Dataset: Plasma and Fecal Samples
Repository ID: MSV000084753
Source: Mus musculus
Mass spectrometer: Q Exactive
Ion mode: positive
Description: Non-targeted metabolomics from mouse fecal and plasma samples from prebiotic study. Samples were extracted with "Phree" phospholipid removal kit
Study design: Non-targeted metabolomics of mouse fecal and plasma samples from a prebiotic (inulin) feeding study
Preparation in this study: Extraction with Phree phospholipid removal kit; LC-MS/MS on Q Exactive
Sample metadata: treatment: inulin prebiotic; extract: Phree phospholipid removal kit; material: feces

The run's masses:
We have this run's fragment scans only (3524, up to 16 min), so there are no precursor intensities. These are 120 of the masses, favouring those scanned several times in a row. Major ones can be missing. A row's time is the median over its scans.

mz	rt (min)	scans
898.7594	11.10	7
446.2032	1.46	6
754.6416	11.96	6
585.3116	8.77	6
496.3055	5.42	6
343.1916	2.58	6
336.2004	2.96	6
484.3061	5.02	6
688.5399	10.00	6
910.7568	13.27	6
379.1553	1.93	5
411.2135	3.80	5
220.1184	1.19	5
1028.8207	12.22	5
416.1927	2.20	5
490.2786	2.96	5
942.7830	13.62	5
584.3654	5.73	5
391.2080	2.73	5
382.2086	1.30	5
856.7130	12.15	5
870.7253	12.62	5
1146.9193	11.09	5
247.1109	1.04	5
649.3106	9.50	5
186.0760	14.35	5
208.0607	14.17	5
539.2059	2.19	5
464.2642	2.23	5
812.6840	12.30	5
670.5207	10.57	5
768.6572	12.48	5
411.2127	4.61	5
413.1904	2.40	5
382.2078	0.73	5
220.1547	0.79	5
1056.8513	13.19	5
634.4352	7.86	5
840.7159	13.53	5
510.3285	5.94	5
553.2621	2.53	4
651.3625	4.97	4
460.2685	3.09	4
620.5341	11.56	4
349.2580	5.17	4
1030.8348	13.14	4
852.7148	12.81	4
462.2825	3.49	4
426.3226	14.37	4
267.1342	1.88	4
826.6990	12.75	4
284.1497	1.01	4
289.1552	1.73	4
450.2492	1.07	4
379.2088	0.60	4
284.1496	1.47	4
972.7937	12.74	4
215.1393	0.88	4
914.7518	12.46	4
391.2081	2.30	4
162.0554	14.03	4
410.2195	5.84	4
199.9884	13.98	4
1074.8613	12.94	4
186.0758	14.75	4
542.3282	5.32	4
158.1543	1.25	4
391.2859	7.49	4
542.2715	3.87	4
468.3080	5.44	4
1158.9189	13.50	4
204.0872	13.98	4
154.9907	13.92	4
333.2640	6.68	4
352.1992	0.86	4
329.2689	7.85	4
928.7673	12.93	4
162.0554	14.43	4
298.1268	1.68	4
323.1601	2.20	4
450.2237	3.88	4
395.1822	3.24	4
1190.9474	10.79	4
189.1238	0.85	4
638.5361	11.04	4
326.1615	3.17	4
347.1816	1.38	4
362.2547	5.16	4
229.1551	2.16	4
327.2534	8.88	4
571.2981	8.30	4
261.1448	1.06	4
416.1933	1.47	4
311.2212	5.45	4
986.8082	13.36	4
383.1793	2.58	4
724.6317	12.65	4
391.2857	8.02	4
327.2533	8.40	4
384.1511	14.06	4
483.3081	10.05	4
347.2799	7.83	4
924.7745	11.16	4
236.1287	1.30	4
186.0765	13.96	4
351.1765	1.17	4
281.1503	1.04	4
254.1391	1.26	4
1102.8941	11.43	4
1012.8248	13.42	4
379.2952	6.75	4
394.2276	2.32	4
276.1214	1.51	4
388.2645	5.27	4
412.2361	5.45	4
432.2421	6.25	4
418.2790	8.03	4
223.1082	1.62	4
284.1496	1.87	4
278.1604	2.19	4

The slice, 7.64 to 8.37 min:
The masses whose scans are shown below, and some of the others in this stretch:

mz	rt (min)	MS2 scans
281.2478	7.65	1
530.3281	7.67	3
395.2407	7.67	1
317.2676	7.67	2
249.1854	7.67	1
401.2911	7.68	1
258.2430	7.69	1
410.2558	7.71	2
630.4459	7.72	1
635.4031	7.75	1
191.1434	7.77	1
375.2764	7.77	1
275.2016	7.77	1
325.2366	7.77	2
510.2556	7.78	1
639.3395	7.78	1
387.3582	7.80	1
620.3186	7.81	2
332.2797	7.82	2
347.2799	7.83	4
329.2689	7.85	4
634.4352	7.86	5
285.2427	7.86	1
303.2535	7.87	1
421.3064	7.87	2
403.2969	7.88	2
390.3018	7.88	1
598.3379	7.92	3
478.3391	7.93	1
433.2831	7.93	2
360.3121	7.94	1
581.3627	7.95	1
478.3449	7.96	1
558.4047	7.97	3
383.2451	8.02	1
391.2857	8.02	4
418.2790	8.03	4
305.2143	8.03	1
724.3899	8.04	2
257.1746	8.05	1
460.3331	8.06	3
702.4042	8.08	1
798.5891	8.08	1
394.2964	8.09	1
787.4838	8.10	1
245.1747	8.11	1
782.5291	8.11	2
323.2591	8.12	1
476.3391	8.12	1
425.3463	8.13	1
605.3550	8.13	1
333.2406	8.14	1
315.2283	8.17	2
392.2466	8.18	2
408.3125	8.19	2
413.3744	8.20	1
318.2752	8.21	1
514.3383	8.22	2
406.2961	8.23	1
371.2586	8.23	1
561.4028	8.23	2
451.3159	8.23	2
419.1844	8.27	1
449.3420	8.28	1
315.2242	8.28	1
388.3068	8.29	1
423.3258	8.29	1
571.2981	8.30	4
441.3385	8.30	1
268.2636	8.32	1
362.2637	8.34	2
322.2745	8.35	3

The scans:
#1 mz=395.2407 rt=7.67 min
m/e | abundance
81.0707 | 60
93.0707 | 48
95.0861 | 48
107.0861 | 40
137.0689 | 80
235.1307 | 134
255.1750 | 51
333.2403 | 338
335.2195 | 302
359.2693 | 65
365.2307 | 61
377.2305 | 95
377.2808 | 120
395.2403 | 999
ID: Ion C20H36NaO6+, likely [M+Na]+ of C20H36O6; structure open. (p = 0.96).
Assigned peaks: 81.0707 C6H9+; 93.0707 C7H9+; 95.0861 C7H11+; 107.0861 C8H11+; 235.1307 C12H20NaO3+; 255.1750 C18H23O+; 333.2403 C19H34NaO3+ (CH2O3 lost); 335.2195 C18H32NaO4+ (C2H4O2 lost); 365.2307 C19H34NaO5+ (CH2O lost); 377.2305 C20H34NaO5+ (H2O lost); 395.2403 C20H36NaO6+ precursor

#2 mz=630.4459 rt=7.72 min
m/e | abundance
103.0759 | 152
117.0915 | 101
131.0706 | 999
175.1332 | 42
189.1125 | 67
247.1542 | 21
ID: Ion C30H64NO12+, likely [M+NH4]+ of C30H60O12; structure open. (p = 0.92).
Ranked candidates for C30H60O12 [M+NH4]+: CC(O)COC(C)COC(C)COC(C)COC(C)COC(C)COC(C)COC(C)COC(C)COC(C)C(=O)O (in silico), p=0.17; CC(O)COC(C)COC(C)COC(C)COC(C)COC(C)COC(C)COC(C)COC(C)COCCC(=O)O, p=0.06; other, p=0.77
Assigned peaks: 103.0759 C5H11O2+; 117.0915 C6H13O2+; 131.0706 C6H11O3+; 175.1332 C9H19O3+; 189.1125 C9H17O4+

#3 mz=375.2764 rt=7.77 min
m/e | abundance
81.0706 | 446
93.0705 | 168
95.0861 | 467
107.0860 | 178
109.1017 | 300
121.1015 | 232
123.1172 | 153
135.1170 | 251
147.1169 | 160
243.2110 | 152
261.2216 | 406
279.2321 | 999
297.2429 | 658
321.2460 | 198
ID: Ion C20H39O6+, likely [M+H]+ of C20H38O6; structure open. (p = 0.98). Likely class: Fatty Acyls.
Assigned peaks: 81.0706 C6H9+; 93.0705 C7H9+; 95.0861 C7H11+; 107.0860 C8H11+; 109.1017 C8H13+; 121.1015 C9H13+; 123.1172 C9H15+; 135.1170 C10H15+; 147.1169 C11H15+; 243.2110 C18H27+; 261.2216 C18H29O+; 279.2321 C18H31O2+; 297.2429 C18H33O3+ (C2H6O3 lost)

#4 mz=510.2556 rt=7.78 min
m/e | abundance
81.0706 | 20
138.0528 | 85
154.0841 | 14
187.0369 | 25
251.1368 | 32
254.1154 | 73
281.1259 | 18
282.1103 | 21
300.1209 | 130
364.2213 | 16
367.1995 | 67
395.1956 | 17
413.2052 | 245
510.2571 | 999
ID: Ion C26H37N3NaO6+, likely [M+Na]+ of C26H37N3O6; structure open. (p = 0.95).
Assigned peaks: 81.0706 C6H9+; 138.0528 C5H9NNaO2+; 154.0841 C6H13NNaO2+; 187.0369 C9H8NaO3+; 251.1368 C11H20N2NaO3+; 281.1259 C15H18N2NaO2+; 364.2213 C17H31N3NaO4+; 367.1995 C20H28N2NaO3+; 413.2052 C21H30N2NaO5+ (C5H7NO lost); 510.2571 C26H37N3NaO6+ precursor

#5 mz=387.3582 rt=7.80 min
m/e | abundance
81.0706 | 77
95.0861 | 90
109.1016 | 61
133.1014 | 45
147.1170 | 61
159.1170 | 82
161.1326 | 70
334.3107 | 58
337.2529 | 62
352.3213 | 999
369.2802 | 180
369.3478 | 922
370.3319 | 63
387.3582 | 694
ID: Ion C22H47N2O3+, likely [M+H]+ of C22H46N2O3; structure open. (p = 0.82).
Assigned peaks: 81.0706 C6H9+; 95.0861 C7H11+; 109.1016 C8H13+; 133.1014 C10H13+; 147.1170 C11H15+; 159.1170 C12H15+; 161.1326 C12H17+; 334.3107 C22H40NO+ (2 H2O + NH3 lost); 352.3213 C22H42NO2+ (H2O + NH3 lost); 369.3478 C22H45N2O2+ (H2O lost); 370.3319 C22H44NO3+ (NH3 lost); 387.3582 C22H47N2O3+ precursor

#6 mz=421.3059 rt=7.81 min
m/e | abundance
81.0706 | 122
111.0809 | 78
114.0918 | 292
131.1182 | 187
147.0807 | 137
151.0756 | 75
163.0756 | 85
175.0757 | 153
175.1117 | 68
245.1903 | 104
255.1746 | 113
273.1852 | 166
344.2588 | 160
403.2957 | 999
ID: Ion C24H41N2O4+, likely [M+H]+ of C24H40N2O4; structure open. (p = 0.82).
Assigned peaks: 81.0706 C6H9+; 111.0809 C7H11O+; 114.0918 C6H12NO+; 131.1182 C6H15N2O+; 147.0807 C10H11O+; 151.0756 C9H11O2+; 163.0756 C10H11O2+; 175.0757 C11H11O2+; 175.1117 C12H15O+; 245.1903 C17H25O+; 273.1852 C18H25O2+; 344.2588 C22H34NO2+ (C2H7NO2 lost); 403.2957 C24H39N2O3+ (H2O lost)

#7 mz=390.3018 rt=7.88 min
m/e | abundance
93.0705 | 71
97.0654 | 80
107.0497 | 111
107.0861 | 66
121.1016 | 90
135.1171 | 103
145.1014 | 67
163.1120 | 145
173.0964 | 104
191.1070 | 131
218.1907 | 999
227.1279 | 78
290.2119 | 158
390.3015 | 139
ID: Ion formula probably C24H40NO3+. (p = 0.80).
Assigned peaks: 93.0705 C7H9+; 97.0654 C6H9O+; 107.0497 C7H7O+; 107.0861 C8H11+; 121.1016 C9H13+; 135.1171 C10H15+; 145.1014 C11H13+; 163.1120 C11H15O+; 173.0964 C12H13O+; 191.1070 C12H15O2+; 218.1907 C15H24N+; 290.2119 C18H28NO2+; 390.3015 C24H40NO3+ precursor

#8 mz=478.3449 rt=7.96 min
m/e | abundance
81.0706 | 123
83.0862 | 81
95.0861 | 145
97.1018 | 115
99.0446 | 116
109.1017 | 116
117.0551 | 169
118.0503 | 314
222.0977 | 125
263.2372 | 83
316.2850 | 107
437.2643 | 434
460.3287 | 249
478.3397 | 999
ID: Fragments with one fitting formula: 118.0503 C4H8NO3+, 117.0551 C5H9O3+, 109.1017 C8H13+, 99.0446 C5H7O2+, 97.1018 C7H13+, 95.0861 C7H11+, 83.0862 C6H11+, 81.0706 C6H9+.

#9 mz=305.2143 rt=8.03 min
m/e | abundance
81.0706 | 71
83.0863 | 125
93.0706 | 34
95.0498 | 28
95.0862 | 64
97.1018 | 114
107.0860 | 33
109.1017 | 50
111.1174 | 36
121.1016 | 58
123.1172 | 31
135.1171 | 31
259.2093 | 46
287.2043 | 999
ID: Ion C16H33O3S+, likely [M+H]+ of C16H32O3S; structure open. (p = 0.93).
Assigned peaks: 81.0706 C6H9+; 83.0863 C6H11+; 95.0862 C7H11+; 97.1018 C7H13+; 109.1017 C8H13+; 121.1016 C9H13+; 259.2093 C15H31OS+ (CH2O2 lost); 287.2043 C16H31O2S+ (H2O lost)

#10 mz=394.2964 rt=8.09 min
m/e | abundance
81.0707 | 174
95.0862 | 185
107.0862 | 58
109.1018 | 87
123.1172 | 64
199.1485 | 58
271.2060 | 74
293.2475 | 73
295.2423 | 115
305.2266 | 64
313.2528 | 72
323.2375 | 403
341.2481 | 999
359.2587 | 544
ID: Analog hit: ChenoDeoxyCholic acid | CC(CCC(=O)O)C1CCC2C3C(O)CC4CC(O)CCC4(C)C3CCC12C | [M+NH4]+ | delta -16.0313 | -CH4. Likely C23H36O4, observed as [M+NH4]+. Treat the relationship as a lead only.
Assigned peaks: 81.0707 C6H9+; 95.0862 C7H11+; 107.0862 C8H11+; 109.1018 C8H13+; 123.1172 C9H15+; 199.1485 C15H19+; 305.2266 C23H29+; 323.2375 C23H31O+; 341.2481 C23H33O2+ (2 H2O + NH3 lost); 359.2587 C23H35O3+ (H2O + NH3 lost)

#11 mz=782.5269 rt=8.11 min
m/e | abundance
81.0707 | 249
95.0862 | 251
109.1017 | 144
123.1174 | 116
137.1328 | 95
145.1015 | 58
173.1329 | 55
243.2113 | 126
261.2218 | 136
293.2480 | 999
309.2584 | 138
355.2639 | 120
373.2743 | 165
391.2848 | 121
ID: Fragments with one fitting formula: 173.1329 C13H17+, 145.1015 C11H13+, 137.1328 C10H17+, 123.1174 C9H15+, 109.1017 C8H13+, 95.0862 C7H11+, 81.0707 C6H9+.

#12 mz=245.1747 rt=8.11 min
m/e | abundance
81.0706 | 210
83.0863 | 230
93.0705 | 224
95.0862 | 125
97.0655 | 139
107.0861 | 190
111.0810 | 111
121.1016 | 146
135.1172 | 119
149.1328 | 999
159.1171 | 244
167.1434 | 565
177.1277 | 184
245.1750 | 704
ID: Fragments with one fitting formula: 111.0810 C7H11O+, 97.0655 C6H9O+, 95.0862 C7H11+, 83.0863 C6H11+, 81.0706 C6H9+.

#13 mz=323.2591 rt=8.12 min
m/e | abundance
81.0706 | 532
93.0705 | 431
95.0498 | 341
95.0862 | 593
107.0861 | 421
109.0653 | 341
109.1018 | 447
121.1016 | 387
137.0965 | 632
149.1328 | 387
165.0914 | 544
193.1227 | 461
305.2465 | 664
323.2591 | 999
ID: The ion is C20H35O3+. (p = 1.00).
Assigned peaks: 81.0706 C6H9+; 93.0705 C7H9+; 95.0498 C6H7O+; 95.0862 C7H11+; 107.0861 C8H11+; 109.0653 C7H9O+; 109.1018 C8H13+; 121.1016 C9H13+; 137.0965 C9H13O+; 149.1328 C11H17+; 165.0914 C10H13O2+; 193.1227 C12H17O2+; 323.2591 C20H35O3+ precursor

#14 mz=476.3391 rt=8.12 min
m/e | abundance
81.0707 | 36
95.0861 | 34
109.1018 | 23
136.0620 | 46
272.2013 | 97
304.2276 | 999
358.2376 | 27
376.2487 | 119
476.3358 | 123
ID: Tentative formulas, best first: C28H46NO5+ 0.58. Assuming C28H46NO5+: assigned ions: 376.2487 C22H34NO4+, 304.2276 C19H30NO2+, 272.2013 C18H26NO+.

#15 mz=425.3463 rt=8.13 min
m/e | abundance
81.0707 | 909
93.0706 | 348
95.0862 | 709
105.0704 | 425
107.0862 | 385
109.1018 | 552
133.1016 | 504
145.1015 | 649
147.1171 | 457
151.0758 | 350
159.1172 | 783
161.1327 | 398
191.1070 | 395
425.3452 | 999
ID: Fragments with one fitting formula: 161.1327 C12H17+, 159.1172 C12H15+, 147.1171 C11H15+, 145.1015 C11H13+, 133.1016 C10H13+, 109.1018 C8H13+, 107.0862 C8H11+, 105.0704 C8H9+, 95.0862 C7H11+, 93.0706 C7H9+, 81.0707 C6H9+.

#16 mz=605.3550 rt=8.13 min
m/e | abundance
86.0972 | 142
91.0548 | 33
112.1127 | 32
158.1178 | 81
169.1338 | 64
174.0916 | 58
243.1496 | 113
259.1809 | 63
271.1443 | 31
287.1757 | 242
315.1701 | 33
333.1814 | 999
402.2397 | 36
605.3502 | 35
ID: Ion formula probably C31H49N4O8+. (p = 0.59).
Assigned peaks: 86.0972 C5H12N+; 158.1178 C8H16NO2+; 169.1338 C9H17N2O+; 174.0916 C11H12NO+; 243.1496 C15H19N2O+; 259.1809 C16H23N2O+; 287.1757 C17H23N2O2+; 333.1814 C18H25N2O4+; 605.3502 C31H49N4O8+ precursor

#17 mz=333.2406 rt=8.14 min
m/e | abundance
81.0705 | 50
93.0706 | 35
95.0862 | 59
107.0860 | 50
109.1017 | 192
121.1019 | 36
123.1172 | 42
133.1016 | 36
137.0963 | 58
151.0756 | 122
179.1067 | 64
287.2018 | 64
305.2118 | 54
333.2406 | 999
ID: Tentative formulas, best first: C19H34NaO3+ 0.11. Fragments with one fitting formula: 133.1016 C10H13+, 123.1172 C9H15+, 121.1019 C9H13+, 109.1017 C8H13+, 107.0860 C8H11+, 95.0862 C7H11+, 93.0706 C7H9+, 81.0705 C6H9+.

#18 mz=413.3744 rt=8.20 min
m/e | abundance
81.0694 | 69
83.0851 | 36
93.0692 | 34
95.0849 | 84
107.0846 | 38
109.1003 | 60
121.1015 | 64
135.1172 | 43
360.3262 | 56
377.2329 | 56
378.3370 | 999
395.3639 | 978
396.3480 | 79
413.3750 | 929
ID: Ion C24H49N2O3+, likely [M+H]+ of C24H48N2O3; structure open. (p = 0.95).
Assigned peaks: 81.0694 C6H9+; 95.0849 C7H11+; 121.1015 C9H13+; 135.1172 C10H15+; 360.3262 C24H42NO+ (2 H2O + NH3 lost); 378.3370 C24H44NO2+ (H2O + NH3 lost); 395.3639 C24H47N2O2+ (H2O lost); 396.3480 C24H46NO3+ (NH3 lost); 413.3750 C24H49N2O3+ precursor

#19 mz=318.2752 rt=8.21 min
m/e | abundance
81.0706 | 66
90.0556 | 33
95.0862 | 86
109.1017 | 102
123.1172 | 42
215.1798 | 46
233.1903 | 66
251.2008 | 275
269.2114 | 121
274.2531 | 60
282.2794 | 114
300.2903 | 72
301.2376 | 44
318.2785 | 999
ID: Fragments with one fitting formula: 123.1172 C9H15+, 109.1017 C8H13+, 95.0862 C7H11+, 90.0556 C3H8NO2+, 81.0706 C6H9+.

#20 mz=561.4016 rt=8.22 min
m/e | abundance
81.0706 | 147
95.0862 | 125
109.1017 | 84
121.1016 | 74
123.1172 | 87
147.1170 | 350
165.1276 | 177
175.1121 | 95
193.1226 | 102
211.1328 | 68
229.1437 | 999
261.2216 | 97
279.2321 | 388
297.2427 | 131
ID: Ion C30H57O9+, likely [M+H]+ of C30H56O9; structure open. (p = 0.95).
Assigned peaks: 81.0706 C6H9+; 95.0862 C7H11+; 109.1017 C8H13+; 121.1016 C9H13+; 123.1172 C9H15+; 147.1170 C11H15+; 165.1276 C11H17O+; 175.1121 C12H15O+; 193.1226 C12H17O2+; 211.1328 C12H19O3+; 229.1437 C12H21O4+; 261.2216 C18H29O+; 279.2321 C18H31O2+; 297.2427 C18H33O3+

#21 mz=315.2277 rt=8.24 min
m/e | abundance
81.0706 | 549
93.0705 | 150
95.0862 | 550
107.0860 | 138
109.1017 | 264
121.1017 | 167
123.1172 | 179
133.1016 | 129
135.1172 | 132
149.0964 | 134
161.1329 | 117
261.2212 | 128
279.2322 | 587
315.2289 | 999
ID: Ion formula probably C19H32NaO2+. (p = 0.75).
Assigned peaks: 81.0706 C6H9+; 93.0705 C7H9+; 95.0862 C7H11+; 107.0860 C8H11+; 109.1017 C8H13+; 121.1017 C9H13+; 123.1172 C9H15+; 133.1016 C10H13+; 135.1172 C10H15+; 149.0964 C10H13O+; 161.1329 C12H17+; 261.2212 C18H29O+ (CH3NaO lost); 279.2322 C18H31O2+ (CHNa lost); 315.2289 C19H32NaO2+ precursor

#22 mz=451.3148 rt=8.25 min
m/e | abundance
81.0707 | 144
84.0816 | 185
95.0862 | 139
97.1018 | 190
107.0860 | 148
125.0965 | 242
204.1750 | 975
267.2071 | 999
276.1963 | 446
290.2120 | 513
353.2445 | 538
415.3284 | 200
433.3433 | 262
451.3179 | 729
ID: Ion C25H43N2O5+, likely [M+H]+ of C25H42N2O5; structure open. (p = 0.71).
Assigned peaks: 81.0707 C6H9+; 84.0816 C5H10N+; 95.0862 C7H11+; 97.1018 C7H13+; 107.0860 C8H11+; 125.0965 C8H13O+; 204.1750 C14H22N+; 267.2071 C15H27N2O2+; 276.1963 C17H26NO2+; 290.2120 C18H28NO2+; 353.2445 C19H33N2O4+ (C6H10O lost); 451.3179 C25H43N2O5+ precursor

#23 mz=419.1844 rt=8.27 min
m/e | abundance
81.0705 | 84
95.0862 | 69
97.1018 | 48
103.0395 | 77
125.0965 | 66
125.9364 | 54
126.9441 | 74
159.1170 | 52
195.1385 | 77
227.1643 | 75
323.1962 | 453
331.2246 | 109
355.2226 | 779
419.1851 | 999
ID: Tentative formulas, best first: C18H31N2O7S+ 0.11. Fragments with one fitting formula: 159.1170 C12H15+, 125.0965 C8H13O+, 103.0395 C4H7O3+, 97.1018 C7H13+, 95.0862 C7H11+, 81.0705 C6H9+.

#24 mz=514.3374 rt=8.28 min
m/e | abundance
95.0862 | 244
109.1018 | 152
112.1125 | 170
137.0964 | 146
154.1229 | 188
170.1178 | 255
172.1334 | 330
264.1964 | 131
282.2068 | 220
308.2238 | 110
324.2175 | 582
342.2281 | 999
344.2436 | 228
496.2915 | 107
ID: Tentative formulas, best first: C27H48NO8+ 0.68. Assuming C27H48NO8+: fragment formulas: 344.2436 C18H34NO5+, 342.2281 C18H32NO5+, 324.2175 C18H30NO4+, 308.2238 C18H30NO3+, 282.2068 C16H28NO3+, 264.1964 C16H26NO2+, 172.1334 C9H18NO2+, 170.1178 C9H16NO2+, 154.1229 C9H16NO+, 137.0964 C9H13O+, 112.1125 C7H14N+, 109.1018 C8H13+, 95.0862 C7H11+.

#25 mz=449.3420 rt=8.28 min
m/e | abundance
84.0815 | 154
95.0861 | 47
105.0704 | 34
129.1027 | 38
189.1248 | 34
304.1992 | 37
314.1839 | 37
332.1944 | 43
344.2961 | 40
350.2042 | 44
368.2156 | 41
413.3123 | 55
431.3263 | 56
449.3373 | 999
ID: Fragments with one fitting formula: 129.1027 C6H13N2O+, 105.0704 C8H9+, 95.0861 C7H11+, 84.0815 C5H10N+. Commonly read as 84.0815 (lysine or pipecolate immonium), though other structures fit.

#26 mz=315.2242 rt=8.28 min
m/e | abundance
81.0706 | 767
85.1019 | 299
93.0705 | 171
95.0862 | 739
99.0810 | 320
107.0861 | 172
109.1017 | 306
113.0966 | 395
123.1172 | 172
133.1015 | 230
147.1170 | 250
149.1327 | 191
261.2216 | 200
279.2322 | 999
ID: Fragments with one fitting formula: 113.0966 C7H13O+, 109.1017 C8H13+, 107.0861 C8H11+, 99.0810 C6H11O+, 95.0862 C7H11+, 93.0705 C7H9+, 85.1019 C6H13+, 81.0706 C6H9+.

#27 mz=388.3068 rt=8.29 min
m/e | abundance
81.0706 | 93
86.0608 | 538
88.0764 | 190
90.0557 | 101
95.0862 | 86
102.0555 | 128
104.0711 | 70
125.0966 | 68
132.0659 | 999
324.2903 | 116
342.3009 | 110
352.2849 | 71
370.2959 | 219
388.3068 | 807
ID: Ion C21H42NO5+, likely [M+H]+ of C21H41NO5; structure open. (p = 0.82).
Assigned peaks: 81.0706 C6H9+; 86.0608 C4H8NO+; 88.0764 C4H10NO+; 90.0557 C3H8NO2+; 95.0862 C7H11+; 102.0555 C4H8NO2+; 104.0711 C4H10NO2+; 125.0966 C8H13O+; 132.0659 C5H10NO3+; 324.2903 C20H38NO2+ (CH2O2 + H2O lost); 342.3009 C20H40NO3+ (CH2O2 lost); 352.2849 C21H38NO3+ (2 H2O lost); 370.2959 C21H40NO4+ (H2O lost); 388.3068 C21H42NO5+ precursor

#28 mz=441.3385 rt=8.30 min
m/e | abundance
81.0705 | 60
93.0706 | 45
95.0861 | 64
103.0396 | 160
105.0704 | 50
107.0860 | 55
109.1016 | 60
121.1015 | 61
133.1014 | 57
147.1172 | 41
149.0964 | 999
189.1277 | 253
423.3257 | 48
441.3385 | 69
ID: The ion is C29H45O3+. (p = 1.00).
Ranked candidates: 13'-hydroxy-alpha-tocotrienol, CC(=CCCC(C)=CCCC(C)=CCCC1(C)CCc2c(C)c(O)c(C)c(C)c2O1)CO as [M+H]+, p=0.10; CC(C)C1=C2C3CCC4C(C)(CCC5C(C)(C)C(O)CCC54C)C3CCC2(C=O)CC1=O as [M+H]+, p=0.06; CC(=CCCC(C)=CCCC(C)=CCCC(C)(O)CCc1c(C)c(O)c(C)c(C)c1O)CO as [M+H-H2O]+, p=0.04; CC1C(=O)CCC2C3(C)CCC4CC5CC(C)(C)CCC5(C)CC4(C)C3C(=O)CC12C=O as [M+H]+, p=0.03; other, p=0.77
Assigned peaks: 81.0705 C6H9+; 93.0706 C7H9+; 95.0861 C7H11+; 103.0396 C4H7O3+; 105.0704 C8H9+; 107.0860 C8H11+; 109.1016 C8H13+; 121.1015 C9H13+; 133.1014 C10H13+; 147.1172 C11H15+; 149.0964 C10H13O+; 189.1277 C13H17O+; 423.3257 C29H43O2+ (H2O lost); 441.3385 C29H45O3+ precursor

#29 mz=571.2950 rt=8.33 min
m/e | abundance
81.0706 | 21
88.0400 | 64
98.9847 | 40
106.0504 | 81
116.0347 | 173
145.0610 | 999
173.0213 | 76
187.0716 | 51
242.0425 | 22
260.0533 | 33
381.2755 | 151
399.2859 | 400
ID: Fragments with one fitting formula: 145.0610 C5H9N2O3+, 116.0347 C4H6NO3+, 106.0504 C3H8NO3+, 88.0400 C3H6NO2+.

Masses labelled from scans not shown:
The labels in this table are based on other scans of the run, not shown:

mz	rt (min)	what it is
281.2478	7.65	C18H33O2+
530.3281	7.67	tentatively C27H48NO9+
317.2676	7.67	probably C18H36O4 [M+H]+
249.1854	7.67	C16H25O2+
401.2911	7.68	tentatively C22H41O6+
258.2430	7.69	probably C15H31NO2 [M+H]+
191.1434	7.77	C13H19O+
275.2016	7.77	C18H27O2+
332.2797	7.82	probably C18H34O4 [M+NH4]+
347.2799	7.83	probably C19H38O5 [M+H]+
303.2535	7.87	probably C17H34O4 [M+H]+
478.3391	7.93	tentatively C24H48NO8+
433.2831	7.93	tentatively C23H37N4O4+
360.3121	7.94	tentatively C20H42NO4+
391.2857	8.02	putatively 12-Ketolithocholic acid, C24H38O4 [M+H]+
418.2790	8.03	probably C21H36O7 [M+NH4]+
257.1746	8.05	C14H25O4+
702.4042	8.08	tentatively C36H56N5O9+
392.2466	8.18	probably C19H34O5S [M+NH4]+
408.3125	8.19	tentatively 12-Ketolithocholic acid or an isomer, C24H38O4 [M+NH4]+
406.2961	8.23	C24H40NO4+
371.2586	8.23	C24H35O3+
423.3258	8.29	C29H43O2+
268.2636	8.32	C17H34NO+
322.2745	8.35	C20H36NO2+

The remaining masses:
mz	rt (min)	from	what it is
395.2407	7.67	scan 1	probably C20H36O6 [M+Na]+
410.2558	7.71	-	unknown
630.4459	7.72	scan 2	probably C30H60O12 [M+NH4]+
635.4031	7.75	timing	probably [M+Na]+ of the molecule that gives 630.4459 (C30H60O12)
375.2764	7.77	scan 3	probably C20H38O6 [M+H]+
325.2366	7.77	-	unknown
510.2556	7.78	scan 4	probably C26H37N3O6 [M+Na]+
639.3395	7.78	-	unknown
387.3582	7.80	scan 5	probably C22H46N2O3 [M+H]+
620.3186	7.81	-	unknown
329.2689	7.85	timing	probably [M+H-H2O]+ of the molecule that gives 347.2799 (C19H38O5)
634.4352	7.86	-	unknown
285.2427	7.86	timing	probably [M+H-H2O]+ of the molecule that gives 303.2535 (C17H34O4)
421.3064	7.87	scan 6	probably C24H40N2O4 [M+H]+
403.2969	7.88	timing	probably [M+H-H2O]+ of the molecule that gives 421.3064 (C24H40N2O4)
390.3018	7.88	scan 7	tentatively C24H40NO3+
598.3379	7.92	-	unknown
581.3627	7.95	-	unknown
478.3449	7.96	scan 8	unknown
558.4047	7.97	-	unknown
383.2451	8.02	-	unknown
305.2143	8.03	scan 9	probably C16H32O3S [M+H]+
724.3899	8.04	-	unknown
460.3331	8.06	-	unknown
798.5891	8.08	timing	probably [2M+NH4]+ of the molecule that gives 391.2857 (putatively 12-Ketolithocholic acid)
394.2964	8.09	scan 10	probably C23H36O4 [M+NH4]+
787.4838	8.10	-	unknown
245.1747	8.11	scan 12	unknown
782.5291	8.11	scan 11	unknown
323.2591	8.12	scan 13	C20H35O3+
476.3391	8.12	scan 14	unknown
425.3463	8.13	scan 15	unknown
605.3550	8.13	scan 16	tentatively C31H49N4O8+
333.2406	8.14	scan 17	unknown
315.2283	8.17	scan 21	tentatively C19H32NaO2+
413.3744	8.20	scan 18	probably C24H48N2O3 [M+H]+
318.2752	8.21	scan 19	unknown
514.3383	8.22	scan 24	unknown
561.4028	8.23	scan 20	probably C30H56O9 [M+H]+
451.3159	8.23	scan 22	probably C25H42N2O5 [M+H]+
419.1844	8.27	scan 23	unknown
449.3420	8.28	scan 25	unknown
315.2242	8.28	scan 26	unknown
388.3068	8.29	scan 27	probably C21H41NO5 [M+H]+
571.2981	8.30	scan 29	unknown
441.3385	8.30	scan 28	C29H45O3+
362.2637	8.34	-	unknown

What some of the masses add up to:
- At 7.72 min, 2 masses probably come from one molecule, C30H60O12: 630.4459 [M+NH4]+ and 635.4031 [M+Na]+.
- At 7.83 min, 2 masses probably come from one molecule, C19H38O5: 347.2799 [M+H]+ and 329.2689 [M+H-H2O]+.
- At 7.87 min, 2 masses probably come from one molecule, C17H34O4: 303.2535 [M+H]+ and 285.2427 [M+H-H2O]+.
- At 7.87 min, 2 masses probably come from one molecule, C24H40N2O4: 421.3064 [M+H]+ and 403.2969 [M+H-H2O]+.
- At 8.02 min, 2 masses probably come from one molecule, putatively 12-Ketolithocholic acid (C24H38O4): 391.2857 [M+H]+ and 798.5891 [2M+NH4]+.